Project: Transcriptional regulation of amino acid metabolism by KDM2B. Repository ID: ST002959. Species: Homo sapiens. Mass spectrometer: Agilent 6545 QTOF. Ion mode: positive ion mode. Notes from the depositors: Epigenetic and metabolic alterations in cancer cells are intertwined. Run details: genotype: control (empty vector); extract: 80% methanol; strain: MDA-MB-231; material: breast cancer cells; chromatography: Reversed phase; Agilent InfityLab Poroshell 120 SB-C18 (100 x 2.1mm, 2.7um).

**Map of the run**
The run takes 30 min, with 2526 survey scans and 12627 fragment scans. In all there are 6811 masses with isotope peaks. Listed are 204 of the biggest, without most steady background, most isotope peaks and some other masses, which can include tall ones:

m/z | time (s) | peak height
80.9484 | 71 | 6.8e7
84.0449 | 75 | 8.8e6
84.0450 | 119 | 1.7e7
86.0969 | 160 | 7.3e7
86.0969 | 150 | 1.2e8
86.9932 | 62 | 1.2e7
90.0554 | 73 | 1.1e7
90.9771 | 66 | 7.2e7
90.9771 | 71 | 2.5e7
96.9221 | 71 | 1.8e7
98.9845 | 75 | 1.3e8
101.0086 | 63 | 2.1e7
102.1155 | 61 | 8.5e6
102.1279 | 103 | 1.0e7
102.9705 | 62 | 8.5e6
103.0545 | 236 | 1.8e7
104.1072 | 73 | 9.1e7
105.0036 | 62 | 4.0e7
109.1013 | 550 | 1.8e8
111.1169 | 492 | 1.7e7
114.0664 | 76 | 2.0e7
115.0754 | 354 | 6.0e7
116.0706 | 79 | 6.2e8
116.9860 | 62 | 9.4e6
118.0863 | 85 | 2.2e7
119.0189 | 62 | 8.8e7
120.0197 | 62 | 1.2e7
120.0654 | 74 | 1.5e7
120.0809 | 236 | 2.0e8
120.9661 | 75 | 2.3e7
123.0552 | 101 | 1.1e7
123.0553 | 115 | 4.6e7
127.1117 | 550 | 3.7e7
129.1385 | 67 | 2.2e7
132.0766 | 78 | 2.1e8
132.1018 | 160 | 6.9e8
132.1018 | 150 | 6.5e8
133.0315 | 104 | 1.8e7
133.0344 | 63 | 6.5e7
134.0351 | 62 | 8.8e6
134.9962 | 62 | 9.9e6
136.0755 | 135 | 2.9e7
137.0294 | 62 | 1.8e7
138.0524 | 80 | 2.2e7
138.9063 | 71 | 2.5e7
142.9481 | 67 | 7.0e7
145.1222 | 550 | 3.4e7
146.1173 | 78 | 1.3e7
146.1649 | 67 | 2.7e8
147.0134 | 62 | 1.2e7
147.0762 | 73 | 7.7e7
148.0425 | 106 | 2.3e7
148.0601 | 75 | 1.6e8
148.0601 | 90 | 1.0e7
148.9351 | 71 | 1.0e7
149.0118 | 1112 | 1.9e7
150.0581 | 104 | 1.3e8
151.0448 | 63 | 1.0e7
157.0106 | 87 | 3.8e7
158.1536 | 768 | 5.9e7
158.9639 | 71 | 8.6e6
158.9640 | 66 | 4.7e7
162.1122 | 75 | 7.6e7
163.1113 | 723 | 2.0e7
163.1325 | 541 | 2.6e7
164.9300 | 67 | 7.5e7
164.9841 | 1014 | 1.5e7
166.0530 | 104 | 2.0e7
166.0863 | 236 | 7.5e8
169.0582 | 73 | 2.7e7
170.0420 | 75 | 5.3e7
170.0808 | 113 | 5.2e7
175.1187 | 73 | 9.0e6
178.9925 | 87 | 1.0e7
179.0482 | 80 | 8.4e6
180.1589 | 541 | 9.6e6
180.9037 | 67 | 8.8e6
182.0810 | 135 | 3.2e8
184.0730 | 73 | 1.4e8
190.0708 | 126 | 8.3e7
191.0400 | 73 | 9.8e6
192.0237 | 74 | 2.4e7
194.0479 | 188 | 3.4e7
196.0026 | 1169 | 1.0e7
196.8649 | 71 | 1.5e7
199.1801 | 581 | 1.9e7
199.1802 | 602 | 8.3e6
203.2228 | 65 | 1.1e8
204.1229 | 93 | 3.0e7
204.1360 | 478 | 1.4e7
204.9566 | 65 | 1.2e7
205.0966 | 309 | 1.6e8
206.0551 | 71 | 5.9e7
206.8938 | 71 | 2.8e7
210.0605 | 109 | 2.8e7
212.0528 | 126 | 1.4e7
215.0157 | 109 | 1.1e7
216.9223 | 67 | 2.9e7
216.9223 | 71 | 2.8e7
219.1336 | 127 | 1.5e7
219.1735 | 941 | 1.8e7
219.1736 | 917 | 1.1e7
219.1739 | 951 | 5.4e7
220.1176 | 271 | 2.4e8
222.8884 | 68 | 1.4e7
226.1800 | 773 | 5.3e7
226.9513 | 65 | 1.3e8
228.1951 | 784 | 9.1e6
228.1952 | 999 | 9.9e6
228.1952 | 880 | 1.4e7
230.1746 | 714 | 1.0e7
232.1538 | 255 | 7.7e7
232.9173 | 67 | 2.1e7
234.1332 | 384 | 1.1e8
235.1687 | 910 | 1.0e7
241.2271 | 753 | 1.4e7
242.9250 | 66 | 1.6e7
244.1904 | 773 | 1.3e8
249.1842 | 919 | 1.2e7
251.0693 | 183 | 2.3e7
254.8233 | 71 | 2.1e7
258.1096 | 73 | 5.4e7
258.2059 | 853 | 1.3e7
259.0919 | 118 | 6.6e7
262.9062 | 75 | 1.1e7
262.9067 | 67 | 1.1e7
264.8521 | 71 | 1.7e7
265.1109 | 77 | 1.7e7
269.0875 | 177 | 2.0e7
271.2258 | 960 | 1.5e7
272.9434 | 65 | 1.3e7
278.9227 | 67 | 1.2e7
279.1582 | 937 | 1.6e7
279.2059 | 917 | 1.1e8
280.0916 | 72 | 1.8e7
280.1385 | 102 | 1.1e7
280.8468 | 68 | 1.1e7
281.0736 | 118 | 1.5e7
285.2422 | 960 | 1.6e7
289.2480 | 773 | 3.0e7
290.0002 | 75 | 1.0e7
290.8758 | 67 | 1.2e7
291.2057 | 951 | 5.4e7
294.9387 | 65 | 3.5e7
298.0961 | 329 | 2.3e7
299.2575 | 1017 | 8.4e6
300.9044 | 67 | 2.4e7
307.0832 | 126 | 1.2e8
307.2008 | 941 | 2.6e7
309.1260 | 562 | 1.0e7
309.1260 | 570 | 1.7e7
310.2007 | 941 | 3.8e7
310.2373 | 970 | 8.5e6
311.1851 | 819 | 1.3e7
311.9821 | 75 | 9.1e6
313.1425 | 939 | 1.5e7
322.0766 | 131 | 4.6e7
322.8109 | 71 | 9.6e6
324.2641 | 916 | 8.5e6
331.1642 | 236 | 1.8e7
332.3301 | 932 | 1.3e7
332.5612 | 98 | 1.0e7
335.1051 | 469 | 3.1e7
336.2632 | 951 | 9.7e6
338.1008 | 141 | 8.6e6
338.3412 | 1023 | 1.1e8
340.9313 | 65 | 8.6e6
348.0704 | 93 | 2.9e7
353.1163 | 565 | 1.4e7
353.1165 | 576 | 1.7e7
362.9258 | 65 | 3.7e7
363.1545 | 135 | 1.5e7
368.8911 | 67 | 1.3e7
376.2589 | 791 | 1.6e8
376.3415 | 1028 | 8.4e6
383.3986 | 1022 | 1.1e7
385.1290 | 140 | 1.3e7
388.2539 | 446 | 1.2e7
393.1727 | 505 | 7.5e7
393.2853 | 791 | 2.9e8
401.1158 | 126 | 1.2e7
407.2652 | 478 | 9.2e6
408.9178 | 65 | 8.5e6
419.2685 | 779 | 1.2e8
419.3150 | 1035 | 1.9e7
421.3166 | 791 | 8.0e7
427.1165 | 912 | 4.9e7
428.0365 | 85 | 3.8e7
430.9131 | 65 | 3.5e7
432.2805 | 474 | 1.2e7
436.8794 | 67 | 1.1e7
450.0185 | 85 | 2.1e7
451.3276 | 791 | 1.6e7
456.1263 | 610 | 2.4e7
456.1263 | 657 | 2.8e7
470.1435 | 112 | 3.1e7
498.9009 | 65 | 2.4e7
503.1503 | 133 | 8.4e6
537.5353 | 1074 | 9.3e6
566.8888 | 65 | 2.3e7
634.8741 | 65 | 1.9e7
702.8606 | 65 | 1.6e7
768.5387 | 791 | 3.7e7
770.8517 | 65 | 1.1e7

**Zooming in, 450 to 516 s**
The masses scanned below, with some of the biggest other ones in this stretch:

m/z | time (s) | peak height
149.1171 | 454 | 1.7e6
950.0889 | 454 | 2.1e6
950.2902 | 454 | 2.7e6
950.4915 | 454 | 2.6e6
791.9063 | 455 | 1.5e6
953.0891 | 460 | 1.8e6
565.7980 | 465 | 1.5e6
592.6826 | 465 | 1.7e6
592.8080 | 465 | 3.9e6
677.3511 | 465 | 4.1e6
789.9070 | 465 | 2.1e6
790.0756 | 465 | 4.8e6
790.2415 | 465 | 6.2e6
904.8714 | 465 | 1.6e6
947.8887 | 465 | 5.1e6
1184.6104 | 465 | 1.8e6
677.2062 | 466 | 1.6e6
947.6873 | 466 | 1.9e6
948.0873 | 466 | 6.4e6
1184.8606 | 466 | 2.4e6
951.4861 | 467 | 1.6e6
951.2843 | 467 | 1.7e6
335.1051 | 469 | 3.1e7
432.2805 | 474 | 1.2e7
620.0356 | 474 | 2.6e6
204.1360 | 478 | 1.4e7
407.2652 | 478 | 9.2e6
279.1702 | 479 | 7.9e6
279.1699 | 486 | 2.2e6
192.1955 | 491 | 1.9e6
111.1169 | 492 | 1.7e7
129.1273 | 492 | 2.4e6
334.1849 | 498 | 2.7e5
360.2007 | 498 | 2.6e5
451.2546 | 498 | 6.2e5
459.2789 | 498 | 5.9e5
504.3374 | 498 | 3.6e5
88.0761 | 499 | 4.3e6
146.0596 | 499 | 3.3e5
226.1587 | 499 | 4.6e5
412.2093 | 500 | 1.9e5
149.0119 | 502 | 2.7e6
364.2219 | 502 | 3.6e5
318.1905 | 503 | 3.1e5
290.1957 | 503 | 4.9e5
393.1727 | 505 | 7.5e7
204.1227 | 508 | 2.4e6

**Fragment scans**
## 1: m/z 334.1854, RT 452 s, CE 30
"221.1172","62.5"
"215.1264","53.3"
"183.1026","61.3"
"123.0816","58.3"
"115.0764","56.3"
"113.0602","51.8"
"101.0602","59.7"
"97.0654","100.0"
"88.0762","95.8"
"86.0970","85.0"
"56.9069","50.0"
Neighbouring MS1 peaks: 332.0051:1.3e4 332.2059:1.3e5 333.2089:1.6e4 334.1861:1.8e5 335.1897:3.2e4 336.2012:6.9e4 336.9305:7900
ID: Ion formula probably C15H28NO7+. This scan alone may not settle the call.
Peaks: 86.0970: C5H12N+ | 88.0762: C4H10NO+ | 97.0654: C6H9O+ | 101.0602: C5H9O2+ | 113.0602: C6H9O2+ | 115.0764: C6H11O2+ | 123.0816: C8H11O+ | 183.1026: C10H15O3+ (loss of C5H13NO4) | 221.1172: C13H17O3+

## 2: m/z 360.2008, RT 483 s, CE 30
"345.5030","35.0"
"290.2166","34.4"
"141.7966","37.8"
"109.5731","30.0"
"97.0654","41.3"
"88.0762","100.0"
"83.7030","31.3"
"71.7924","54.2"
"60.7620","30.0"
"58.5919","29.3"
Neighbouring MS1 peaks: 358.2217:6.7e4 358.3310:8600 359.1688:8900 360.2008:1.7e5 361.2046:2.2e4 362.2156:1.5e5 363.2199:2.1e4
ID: Ion formula probably C17H30NO7+. This scan alone may not settle the call. Some main peaks are unassigned, so the spectrum may be mixed.

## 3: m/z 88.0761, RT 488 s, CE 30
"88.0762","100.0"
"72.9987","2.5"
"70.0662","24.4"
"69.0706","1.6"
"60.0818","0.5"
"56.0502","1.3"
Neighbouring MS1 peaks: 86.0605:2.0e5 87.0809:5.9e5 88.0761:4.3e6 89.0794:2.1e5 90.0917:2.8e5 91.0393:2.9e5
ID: Mass differences fit H2O to 70.0662. Low-mass fragments fit 56.0502 C3H6N+.

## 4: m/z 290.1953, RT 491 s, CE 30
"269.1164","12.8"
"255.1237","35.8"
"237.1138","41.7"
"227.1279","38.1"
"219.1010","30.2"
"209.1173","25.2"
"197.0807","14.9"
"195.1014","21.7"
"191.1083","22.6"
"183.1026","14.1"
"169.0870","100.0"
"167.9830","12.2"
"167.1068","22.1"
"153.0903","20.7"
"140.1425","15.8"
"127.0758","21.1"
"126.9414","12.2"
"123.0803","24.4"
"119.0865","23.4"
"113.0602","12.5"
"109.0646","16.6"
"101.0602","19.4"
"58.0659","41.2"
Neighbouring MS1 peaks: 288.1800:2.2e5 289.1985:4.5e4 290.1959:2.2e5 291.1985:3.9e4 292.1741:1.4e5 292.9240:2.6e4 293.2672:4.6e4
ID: Ion formula probably C14H28NO5+. This spectrum alone may not be enough to confirm it.

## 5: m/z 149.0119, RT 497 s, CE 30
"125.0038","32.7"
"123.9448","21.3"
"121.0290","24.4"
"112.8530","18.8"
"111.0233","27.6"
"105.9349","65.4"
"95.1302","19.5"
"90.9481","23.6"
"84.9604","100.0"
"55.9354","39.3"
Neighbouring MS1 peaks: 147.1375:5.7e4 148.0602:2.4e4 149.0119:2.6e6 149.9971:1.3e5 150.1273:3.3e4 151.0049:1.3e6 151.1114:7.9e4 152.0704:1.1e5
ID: Likely inorganic or metal-containing ion.

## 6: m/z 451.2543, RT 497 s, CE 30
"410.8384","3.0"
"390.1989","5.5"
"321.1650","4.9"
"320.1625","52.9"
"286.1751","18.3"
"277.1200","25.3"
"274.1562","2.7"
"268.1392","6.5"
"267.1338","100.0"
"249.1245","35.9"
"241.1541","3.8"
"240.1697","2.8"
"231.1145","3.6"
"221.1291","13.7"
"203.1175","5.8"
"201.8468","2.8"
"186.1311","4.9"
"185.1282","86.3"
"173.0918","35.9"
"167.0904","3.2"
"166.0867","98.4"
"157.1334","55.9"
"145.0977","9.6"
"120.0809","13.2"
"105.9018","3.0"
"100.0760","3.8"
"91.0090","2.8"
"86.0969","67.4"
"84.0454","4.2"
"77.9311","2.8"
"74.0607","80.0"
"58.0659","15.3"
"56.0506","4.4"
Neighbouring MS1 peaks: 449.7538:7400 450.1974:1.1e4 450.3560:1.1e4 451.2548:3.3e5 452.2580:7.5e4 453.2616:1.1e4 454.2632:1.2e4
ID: Ion C22H35N4O6+, likely [M+H]+ of C22H34N4O6; structure open.
Peaks: 56.0506: C3H6N+ | 58.0659: C3H8N+ | 74.0607: C3H8NO+ | 84.0454: C4H6NO+ | 86.0969: C5H12N+ | 120.0809: C8H10N+ | 145.0977: C6H13N2O2+ | 157.1334: C8H17N2O+ | 166.0867: C9H12NO2+ | 173.0918: C7H13N2O3+ | 185.1282: C9H17N2O2+ | 221.1291: C12H17N2O2+ | 249.1245: C13H17N2O3+ | 267.1338: C13H19N2O4+ (loss of C9H16N2O2) | 277.1200: C14H17N2O4+ (loss of C8H18N2O2) | 320.1625: C16H22N3O4+ (loss of C6H13NO2)

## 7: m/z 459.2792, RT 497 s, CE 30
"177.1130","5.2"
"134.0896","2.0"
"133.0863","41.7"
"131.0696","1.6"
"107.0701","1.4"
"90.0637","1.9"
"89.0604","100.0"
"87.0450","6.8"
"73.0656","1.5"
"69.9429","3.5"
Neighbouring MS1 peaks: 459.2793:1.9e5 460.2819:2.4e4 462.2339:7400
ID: [M+H]+ of C20H42O11: decaethylene glycol, OCCOCCOCCOCCOCCOCCOCCOCCOCCOCCO. Class: Organooxygen compounds.
Candidates for C20H42O11 [M+H]+, with the chance of each: 0.91 decaethylene glycol, OCCOCCOCCOCCOCCOCCOCCOCCOCCOCCO | 0.09 not listed
Peaks: 87.0450: C4H7O2+ | 89.0604: C4H9O2+ | 133.0863: C6H13O3+ | 177.1130: C8H17O4+

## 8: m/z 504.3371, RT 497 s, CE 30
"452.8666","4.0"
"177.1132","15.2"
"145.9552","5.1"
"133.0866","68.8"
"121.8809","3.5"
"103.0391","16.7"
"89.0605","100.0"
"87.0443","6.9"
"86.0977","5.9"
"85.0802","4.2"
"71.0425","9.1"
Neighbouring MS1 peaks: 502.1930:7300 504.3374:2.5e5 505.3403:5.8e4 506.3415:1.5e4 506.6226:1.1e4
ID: Tentatively CCOCCOCCOCCOCCOCCOCCOCCOCCOCCOCCO (C22H46O11, [M+NH4]+). Class: Organooxygen compounds.
Candidates for C22H46O11 [M+NH4]+, with the chance of each: 0.61 CCOCCOCCOCCOCCOCCOCCOCCOCCOCCOCCO | 0.03 OCCOCCOCCOCCOCCCCOCCOCCOCCOCCOCCO | 0.36 not listed
Peaks: 87.0443: C4H7O2+ | 89.0605: C4H9O2+ | 103.0391: C4H7O3+ | 133.0866: C6H13O3+ | 177.1132: C8H17O4+

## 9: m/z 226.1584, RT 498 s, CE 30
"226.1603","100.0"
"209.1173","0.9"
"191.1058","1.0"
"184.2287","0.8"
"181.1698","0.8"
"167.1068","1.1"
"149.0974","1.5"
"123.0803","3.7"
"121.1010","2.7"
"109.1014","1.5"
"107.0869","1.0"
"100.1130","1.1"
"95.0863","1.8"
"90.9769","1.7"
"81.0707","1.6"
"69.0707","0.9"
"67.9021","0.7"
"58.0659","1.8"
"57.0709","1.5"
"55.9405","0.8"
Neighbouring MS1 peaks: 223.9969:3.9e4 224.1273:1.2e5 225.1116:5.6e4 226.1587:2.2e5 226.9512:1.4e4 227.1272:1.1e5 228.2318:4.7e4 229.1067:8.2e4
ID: Ion formula probably C16H20N+.

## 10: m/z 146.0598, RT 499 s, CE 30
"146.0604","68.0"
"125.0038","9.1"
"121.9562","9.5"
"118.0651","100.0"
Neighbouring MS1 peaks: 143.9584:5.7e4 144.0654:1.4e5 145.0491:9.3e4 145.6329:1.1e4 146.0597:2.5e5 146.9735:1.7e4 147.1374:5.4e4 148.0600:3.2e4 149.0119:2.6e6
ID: Ion formula C9H8NO+; adduct and structure open.
Peaks: 118.0651: C8H8N+ (loss of CO) | 146.0604: C9H8NO+ precursor

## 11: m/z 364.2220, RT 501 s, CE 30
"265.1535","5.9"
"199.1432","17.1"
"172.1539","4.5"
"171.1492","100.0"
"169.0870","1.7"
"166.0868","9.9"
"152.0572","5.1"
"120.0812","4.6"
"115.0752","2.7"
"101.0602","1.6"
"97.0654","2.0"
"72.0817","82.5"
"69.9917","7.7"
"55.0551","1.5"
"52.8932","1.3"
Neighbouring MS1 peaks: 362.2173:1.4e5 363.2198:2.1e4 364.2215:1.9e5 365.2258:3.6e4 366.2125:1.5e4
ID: [M+H]+ of C19H29N3O4; probably Val-Val-Phe, CC(C)C(N)C(=O)NC(C(=O)NC(Cc1ccccc1)C(=O)O)C(C)C or a near isomer. Class: Polypeptides.
Peaks: 69.9917: C2NO2+ | 72.0817: C4H10N+ | 120.0812: C8H10N+ | 166.0868: C9H12NO2+ (loss of C10H18N2O2) | 171.1492: C9H19N2O+ (loss of C10H11NO3)

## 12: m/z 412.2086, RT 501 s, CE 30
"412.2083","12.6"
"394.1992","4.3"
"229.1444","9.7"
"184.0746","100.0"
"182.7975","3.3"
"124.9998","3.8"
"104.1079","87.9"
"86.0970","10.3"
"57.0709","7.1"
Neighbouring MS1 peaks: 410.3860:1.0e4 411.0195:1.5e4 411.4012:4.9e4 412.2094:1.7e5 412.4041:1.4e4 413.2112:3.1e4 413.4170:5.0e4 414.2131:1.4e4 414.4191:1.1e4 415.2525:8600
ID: A weak lead: LPC 9:1;O, C17H34NO8P, [M+H]+.
Peaks: 57.0709: C4H9+ | 86.0970: C5H12N+ | 104.1079: C5H14NO+ | 184.0746: C5H15NO4P+ | 229.1444: C12H21O4+ (loss of C5H14NO4P) | 394.1992: C17H33NO7P+ (loss of H2O) | 412.2083: C17H35NO8P+ precursor

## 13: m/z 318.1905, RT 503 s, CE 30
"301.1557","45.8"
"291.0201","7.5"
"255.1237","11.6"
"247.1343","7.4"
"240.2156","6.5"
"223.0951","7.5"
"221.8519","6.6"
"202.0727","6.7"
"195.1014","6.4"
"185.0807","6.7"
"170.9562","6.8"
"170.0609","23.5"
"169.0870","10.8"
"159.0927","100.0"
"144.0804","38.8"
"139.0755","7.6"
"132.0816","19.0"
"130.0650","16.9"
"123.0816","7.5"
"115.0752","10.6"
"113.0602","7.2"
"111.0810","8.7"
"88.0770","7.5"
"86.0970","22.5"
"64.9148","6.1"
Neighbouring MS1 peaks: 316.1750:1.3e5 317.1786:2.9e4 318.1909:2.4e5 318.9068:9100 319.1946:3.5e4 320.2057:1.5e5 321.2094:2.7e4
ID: Ion formula probably C15H28NO6+. This scan alone may not settle the call.
Peaks: 86.0970: C5H12N+ | 111.0810: C7H11O+ | 113.0602: C6H9O2+ | 115.0752: C6H11O2+ | 123.0816: C8H11O+ (loss of C7H17NO5) | 130.0650: C9H8N+ | 132.0816: C9H10N+ | 139.0755: C8H11O2+ (loss of C7H17NO4) | 144.0804: C10H10N+ | 169.0870: C9H13O3+ (loss of C6H15NO3) | 170.0609: C11H8NO+ | 185.0807: C9H13O4+ (loss of C6H15NO2) | 247.1343: C15H19O3+ | 255.1237: C13H19O5+

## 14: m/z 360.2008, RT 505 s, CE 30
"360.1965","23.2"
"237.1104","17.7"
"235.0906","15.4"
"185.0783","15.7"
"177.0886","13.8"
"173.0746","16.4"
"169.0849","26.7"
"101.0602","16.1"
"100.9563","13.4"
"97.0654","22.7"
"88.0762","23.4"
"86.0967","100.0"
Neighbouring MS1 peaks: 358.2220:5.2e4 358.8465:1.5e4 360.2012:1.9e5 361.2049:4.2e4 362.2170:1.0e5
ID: Ion formula probably C17H30NO7+. This scan alone may not settle the call.
Peaks: 86.0967: C5H12N+ | 88.0762: C4H10NO+ | 97.0654: C6H9O+ | 101.0602: C5H9O2+

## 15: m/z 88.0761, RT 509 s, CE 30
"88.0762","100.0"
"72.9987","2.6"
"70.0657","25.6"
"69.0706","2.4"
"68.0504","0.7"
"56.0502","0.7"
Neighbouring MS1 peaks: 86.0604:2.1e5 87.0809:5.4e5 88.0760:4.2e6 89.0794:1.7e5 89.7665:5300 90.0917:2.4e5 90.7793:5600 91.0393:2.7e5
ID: Ion formula C4H10NO+; adduct and structure open.
Candidates, with the chance of each: 0.28 Diethanolamine, OCCNCCO as [M+H-H2O]+ | 0.05 1,2-dimethylaziridin-2-ol, CN1CC1(C)O as [M+H]+ | 0.04 2-(1-Aziridinyl)ethanol, OCCN1CC1 as [M+H]+ | 0.63 not listed
Peaks: 70.0657: C4H8N+ (loss of H2O) | 88.0762: C4H10NO+ precursor

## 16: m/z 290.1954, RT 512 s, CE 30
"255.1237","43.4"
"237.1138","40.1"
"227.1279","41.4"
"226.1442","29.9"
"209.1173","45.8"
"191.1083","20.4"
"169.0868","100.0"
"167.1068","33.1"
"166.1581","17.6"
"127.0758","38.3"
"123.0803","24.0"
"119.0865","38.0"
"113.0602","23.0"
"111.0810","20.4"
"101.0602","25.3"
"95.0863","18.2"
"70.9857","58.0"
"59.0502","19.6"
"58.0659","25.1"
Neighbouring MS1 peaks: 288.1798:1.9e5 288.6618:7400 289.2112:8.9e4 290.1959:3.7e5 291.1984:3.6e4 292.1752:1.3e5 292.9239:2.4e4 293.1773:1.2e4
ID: Ion formula probably C14H28NO5+.
Peaks: 59.0502: C3H7O+ | 95.0863: C7H11+ (loss of C7H17NO5) | 101.0602: C5H9O2+ (loss of C9H19NO3) | 111.0810: C7H11O+ (loss of C7H17NO4) | 113.0602: C6H9O2+ (loss of C8H19NO3) | 119.0865: C9H11+ | 123.0803: C8H11O+ | 127.0758: C7H11O2+ (loss of C7H17NO3) | 209.1173: C12H17O3+ | 226.1442: C12H20NO3+ | 227.1279: C12H19O4+

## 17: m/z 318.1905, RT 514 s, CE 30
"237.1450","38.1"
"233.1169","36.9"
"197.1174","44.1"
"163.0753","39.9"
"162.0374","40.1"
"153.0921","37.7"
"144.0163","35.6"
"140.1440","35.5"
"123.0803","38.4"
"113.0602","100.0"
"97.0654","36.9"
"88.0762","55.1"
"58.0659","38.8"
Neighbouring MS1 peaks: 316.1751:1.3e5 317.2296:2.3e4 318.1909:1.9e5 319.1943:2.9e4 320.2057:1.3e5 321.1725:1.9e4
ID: Ion formula probably C15H28NO6+.
Peaks: 58.0659: C3H8N+ | 88.0762: C4H10NO+ | 97.0654: C6H9O+ | 113.0602: C6H9O2+ | 123.0803: C8H11O+ (loss of C7H17NO5) | 140.1440: C9H18N+ (loss of C6H10O6) | 153.0921: C9H13O2+ (loss of C6H15NO4) | 163.0753: C10H11O2+ | 197.1174: C11H17O3+ (loss of C4H11NO3)

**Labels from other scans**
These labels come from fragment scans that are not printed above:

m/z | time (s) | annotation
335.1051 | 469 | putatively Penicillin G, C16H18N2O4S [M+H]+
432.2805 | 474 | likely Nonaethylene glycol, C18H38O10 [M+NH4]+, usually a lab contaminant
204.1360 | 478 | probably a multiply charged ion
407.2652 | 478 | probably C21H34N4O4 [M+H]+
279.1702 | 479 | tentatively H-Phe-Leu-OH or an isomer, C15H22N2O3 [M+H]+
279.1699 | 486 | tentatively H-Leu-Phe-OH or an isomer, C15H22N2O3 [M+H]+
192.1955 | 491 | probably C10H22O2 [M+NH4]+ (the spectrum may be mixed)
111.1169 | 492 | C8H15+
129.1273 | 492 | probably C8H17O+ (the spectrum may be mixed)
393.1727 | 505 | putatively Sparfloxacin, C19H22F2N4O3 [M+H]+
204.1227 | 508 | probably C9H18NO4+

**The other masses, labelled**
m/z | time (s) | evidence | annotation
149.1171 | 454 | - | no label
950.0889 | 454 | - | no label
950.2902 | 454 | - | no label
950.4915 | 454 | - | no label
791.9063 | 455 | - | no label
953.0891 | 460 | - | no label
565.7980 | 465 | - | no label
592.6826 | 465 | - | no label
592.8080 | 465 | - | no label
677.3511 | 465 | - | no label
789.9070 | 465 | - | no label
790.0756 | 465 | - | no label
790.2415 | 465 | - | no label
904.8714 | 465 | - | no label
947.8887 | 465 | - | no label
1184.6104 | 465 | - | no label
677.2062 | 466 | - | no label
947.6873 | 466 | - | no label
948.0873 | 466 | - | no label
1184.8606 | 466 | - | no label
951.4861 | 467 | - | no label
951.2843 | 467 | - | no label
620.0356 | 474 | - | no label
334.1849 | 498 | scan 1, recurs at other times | tentatively C15H28NO7+ (perhaps background, or a peak's tail)
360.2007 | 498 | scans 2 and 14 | tentatively C17H30NO7+ (the spectrum may be mixed)
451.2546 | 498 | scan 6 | probably C22H34N4O6 [M+H]+
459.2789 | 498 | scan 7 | decaethylene glycol, C20H42O11 [M+H]+, usually a lab contaminant
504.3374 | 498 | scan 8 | tentatively CCOCCOCCOCCOCCOCCOCCOCCOCCOCCOCCO, C22H46O11 [M+NH4]+, usually a lab contaminant
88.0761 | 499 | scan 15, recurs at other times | C4H10NO+ (perhaps background, or a peak's tail)
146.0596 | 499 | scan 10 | C9H8NO+
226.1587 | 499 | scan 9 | tentatively C16H20N+
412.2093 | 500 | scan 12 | tentatively LPC 9:1;O, C17H34NO8P [M+H]+
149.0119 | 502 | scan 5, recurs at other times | probably an inorganic or metal-containing ion (perhaps background, or a peak's tail)
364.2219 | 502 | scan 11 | likely Val-Val-Phe or an isomer, C19H29N3O4 [M+H]+
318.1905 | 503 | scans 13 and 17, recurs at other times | tentatively C15H28NO6+ (perhaps background, or a peak's tail)
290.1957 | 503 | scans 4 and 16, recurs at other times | tentatively C14H28NO5+ (perhaps background, or a peak's tail)